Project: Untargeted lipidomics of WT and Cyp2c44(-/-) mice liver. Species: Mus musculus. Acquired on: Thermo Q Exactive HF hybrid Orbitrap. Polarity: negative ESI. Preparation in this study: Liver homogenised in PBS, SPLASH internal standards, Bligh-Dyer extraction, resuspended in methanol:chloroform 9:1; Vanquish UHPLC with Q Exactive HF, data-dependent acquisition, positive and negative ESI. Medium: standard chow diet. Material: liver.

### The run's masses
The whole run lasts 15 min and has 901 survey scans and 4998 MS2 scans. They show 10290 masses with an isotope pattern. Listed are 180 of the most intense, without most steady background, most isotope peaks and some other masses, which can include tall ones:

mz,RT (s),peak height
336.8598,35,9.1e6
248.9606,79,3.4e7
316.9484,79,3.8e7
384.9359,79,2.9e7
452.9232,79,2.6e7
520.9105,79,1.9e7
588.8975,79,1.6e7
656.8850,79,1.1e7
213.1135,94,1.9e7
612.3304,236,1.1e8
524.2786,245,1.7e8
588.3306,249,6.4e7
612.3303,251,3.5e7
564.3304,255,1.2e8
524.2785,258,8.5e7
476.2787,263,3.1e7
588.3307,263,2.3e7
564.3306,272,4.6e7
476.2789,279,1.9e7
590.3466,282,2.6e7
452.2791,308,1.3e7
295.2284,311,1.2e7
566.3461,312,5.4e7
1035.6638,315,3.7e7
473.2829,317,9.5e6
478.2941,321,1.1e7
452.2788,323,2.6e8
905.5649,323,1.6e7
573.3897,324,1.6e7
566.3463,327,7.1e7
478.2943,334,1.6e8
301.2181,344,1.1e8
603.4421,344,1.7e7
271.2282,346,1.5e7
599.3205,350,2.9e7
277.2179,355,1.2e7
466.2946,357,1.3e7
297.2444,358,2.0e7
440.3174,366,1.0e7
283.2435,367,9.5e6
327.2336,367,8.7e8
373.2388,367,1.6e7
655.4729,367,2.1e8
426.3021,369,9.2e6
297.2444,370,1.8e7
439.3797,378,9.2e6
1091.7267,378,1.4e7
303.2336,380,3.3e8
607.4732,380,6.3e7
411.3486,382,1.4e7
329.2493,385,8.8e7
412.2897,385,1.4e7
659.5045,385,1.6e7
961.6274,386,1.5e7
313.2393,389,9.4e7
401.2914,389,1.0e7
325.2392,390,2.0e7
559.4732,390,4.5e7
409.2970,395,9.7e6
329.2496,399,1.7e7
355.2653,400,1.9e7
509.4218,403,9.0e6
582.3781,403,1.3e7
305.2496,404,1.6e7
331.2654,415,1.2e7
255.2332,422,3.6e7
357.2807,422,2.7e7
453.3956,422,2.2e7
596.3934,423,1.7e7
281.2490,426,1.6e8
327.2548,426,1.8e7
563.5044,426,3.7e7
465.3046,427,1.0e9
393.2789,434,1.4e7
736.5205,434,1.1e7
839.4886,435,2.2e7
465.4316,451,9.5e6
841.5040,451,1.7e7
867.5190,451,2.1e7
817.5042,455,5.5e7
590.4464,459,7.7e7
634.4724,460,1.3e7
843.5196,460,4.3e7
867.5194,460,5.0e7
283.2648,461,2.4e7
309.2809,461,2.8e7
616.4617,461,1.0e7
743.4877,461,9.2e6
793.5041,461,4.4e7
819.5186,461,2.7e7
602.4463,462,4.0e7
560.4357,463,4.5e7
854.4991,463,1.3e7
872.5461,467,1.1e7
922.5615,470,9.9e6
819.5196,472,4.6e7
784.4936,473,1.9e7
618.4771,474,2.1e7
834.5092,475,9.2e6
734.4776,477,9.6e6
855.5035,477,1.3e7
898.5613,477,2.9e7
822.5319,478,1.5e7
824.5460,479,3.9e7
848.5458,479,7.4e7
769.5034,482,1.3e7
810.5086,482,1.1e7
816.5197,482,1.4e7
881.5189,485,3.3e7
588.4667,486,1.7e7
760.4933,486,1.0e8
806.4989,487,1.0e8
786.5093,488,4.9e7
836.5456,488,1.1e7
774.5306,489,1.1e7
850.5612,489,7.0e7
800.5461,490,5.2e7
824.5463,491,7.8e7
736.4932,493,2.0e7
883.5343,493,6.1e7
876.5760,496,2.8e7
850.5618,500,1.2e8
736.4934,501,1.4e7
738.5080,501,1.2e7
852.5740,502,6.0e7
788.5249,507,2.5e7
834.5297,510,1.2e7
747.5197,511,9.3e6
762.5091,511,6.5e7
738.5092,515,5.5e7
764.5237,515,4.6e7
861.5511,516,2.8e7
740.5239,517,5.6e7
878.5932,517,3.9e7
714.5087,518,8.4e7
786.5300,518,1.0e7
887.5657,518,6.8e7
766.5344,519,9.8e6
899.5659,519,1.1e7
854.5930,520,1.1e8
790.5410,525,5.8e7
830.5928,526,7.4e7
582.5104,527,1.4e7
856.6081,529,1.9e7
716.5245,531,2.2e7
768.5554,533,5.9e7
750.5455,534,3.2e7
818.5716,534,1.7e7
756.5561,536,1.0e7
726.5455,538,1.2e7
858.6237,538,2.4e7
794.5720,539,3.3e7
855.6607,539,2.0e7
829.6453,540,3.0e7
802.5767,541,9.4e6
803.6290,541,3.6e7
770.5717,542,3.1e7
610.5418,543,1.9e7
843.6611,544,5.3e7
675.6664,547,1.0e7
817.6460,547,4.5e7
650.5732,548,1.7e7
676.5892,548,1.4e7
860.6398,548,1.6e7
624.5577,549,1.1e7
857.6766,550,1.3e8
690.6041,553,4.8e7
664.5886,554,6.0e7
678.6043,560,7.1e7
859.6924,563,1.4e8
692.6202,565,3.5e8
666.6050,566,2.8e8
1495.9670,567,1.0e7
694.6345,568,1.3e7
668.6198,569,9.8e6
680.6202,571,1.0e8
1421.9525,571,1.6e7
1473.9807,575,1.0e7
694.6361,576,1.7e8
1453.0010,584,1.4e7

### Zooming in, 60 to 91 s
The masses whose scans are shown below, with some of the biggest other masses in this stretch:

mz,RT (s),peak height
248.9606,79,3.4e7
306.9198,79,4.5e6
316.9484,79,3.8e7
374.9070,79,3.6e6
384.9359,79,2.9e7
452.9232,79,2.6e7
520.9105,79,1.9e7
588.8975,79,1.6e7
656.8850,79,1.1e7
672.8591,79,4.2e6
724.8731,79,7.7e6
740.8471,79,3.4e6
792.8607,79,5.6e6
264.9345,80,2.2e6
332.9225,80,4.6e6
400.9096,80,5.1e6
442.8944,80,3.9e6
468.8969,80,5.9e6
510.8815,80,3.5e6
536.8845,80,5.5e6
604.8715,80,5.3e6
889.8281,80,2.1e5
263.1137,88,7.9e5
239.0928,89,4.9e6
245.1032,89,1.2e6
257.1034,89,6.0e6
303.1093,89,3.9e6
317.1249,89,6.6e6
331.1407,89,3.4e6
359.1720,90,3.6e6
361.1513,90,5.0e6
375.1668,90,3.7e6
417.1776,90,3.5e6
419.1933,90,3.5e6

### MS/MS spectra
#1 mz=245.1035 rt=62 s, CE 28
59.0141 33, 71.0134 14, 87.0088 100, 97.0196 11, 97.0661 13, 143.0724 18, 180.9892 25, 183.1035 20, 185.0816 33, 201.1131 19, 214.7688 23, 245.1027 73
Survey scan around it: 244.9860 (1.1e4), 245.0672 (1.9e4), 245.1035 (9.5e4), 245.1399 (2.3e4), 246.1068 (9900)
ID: The ion is C11H17O6-.
Peak assignments:
245.1027 = C11H17O6- (precursor)
201.1131 = C10H17O4-
185.0816 = C9H13O4-
183.1035 = C10H15O3-
143.0724 = C7H11O3-
97.0661 = C6H9O-
87.0088 = C3H3O3-
71.0134 = C3H3O2-
59.0141 = C2H3O2-

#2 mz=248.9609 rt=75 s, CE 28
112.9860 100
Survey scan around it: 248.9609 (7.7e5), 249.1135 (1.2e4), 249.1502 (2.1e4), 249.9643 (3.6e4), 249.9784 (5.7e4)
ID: Reads as salt cluster ion (C4O4F6Na-).

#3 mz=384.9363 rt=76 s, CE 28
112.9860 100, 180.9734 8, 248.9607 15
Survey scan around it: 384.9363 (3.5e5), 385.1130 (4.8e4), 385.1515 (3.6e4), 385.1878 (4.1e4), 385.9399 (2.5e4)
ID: Reads as salt cluster ion (C6O6F9Na2-).

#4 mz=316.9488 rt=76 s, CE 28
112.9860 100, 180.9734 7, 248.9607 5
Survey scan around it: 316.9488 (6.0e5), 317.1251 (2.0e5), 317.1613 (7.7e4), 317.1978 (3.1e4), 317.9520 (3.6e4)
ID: Reads as salt cluster ion (C5HO6F6Na2-).

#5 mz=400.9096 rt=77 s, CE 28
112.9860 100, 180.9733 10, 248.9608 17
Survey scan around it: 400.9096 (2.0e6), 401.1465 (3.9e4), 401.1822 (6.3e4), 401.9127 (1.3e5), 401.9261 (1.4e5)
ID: Reads as salt cluster ion (C6O6F9NaK-).

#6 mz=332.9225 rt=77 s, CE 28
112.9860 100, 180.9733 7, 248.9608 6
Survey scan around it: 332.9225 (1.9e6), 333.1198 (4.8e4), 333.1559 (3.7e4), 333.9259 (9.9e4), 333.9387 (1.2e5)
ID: Reads as salt cluster ion (C5HO6F6NaK-).

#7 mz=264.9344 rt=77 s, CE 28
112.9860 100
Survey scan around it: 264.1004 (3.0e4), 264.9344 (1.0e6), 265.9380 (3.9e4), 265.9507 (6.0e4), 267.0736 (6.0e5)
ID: Reads as salt cluster ion (C4H4O8Na2K-). This scan alone may not settle the call.

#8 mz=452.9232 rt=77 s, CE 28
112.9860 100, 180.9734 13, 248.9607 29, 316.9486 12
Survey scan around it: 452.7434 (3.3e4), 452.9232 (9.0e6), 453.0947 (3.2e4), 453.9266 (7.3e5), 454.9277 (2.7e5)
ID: Likely inorganic or metal-containing ion.

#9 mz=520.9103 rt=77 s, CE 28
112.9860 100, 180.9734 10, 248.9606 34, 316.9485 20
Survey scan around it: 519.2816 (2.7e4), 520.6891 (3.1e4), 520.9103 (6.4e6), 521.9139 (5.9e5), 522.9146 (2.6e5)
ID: Likely inorganic or metal-containing ion.

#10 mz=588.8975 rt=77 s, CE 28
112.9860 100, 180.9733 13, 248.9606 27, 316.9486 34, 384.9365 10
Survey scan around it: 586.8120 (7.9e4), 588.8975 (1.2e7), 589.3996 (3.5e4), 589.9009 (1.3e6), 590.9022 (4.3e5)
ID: Likely inorganic or metal-containing ion.

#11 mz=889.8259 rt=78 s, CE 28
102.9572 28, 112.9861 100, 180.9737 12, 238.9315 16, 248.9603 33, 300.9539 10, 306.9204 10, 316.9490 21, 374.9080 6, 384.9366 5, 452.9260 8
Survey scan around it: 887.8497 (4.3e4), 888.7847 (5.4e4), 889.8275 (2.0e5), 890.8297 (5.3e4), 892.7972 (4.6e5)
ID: Tentative composition C57H109O6-. Some main peaks are unassigned, so the spectrum may be mixed.

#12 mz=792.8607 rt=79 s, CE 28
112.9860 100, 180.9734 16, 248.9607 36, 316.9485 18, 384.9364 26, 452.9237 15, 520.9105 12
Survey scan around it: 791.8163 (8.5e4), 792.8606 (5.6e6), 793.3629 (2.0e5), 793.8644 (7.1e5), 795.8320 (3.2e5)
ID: Reads as salt cluster ion (C12H8O20F6Na9-).

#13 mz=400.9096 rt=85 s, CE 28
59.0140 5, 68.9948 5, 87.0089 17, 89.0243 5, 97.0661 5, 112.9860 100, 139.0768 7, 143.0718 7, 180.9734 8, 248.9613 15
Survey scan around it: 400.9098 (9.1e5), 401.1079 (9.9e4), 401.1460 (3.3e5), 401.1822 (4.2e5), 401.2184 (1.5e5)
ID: Reads as salt cluster ion (C6H2O8F6Na2K-). The spectrum may be mixed.

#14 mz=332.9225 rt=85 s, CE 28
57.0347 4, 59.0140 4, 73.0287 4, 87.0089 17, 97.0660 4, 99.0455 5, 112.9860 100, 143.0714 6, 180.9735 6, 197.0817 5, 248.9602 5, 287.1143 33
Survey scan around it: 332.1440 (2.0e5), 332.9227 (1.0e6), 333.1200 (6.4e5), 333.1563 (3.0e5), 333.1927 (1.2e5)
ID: Reads as salt cluster ion (C5H5O10Na3K-). The spectrum may be mixed.

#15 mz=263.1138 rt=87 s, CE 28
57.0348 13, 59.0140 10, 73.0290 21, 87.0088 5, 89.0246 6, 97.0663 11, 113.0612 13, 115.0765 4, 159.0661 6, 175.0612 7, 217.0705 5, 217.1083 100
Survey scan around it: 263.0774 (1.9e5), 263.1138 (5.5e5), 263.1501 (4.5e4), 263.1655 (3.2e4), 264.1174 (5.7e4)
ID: The ion is C11H19O7-.
Peak assignments:
217.1083 = C10H17O5-
175.0612 = C7H11O5-
159.0661 = C7H11O4-
115.0765 = C6H11O2-
113.0612 = C6H9O2-
97.0663 = C6H9O-
89.0246 = C3H5O3-
87.0088 = C3H3O3-
73.0290 = C3H5O2-
59.0140 = C2H3O2-
57.0348 = C3H5O-

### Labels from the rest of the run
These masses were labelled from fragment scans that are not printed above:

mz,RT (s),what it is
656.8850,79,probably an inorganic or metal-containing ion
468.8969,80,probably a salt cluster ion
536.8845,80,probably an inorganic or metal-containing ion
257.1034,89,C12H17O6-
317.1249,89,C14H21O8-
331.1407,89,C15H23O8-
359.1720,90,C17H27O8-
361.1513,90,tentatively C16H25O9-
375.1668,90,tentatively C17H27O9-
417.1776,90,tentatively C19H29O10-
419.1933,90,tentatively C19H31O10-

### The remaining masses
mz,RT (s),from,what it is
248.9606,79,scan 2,probably a salt cluster ion
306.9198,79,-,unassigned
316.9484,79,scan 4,probably a salt cluster ion
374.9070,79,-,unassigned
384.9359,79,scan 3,probably a salt cluster ion
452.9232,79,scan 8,probably an inorganic or metal-containing ion
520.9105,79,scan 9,probably an inorganic or metal-containing ion
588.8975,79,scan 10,probably an inorganic or metal-containing ion
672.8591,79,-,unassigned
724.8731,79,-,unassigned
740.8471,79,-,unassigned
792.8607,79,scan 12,probably a salt cluster ion
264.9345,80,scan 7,probably a salt cluster ion
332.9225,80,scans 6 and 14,probably a salt cluster ion
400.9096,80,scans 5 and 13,probably a salt cluster ion
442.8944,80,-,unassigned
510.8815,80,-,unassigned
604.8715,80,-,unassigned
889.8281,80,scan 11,tentatively C57H109O6- (the spectrum may be mixed)
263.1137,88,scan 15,C11H19O7-
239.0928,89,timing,probably [M-H-H2O]- of the molecule that gives 257.1034 (C12H18O6)
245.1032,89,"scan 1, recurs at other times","C11H17O6- (perhaps background, or a peak's tail)"
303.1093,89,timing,probably [M+HCOO]- of the molecule that gives 257.1034 (C12H18O6)

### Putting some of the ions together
- At 89 s, 3 masses probably come from one molecule, C12H18O6: 257.1034 [M-H]-, 303.1093 [M+HCOO]- and 239.0928 [M-H-H2O]-.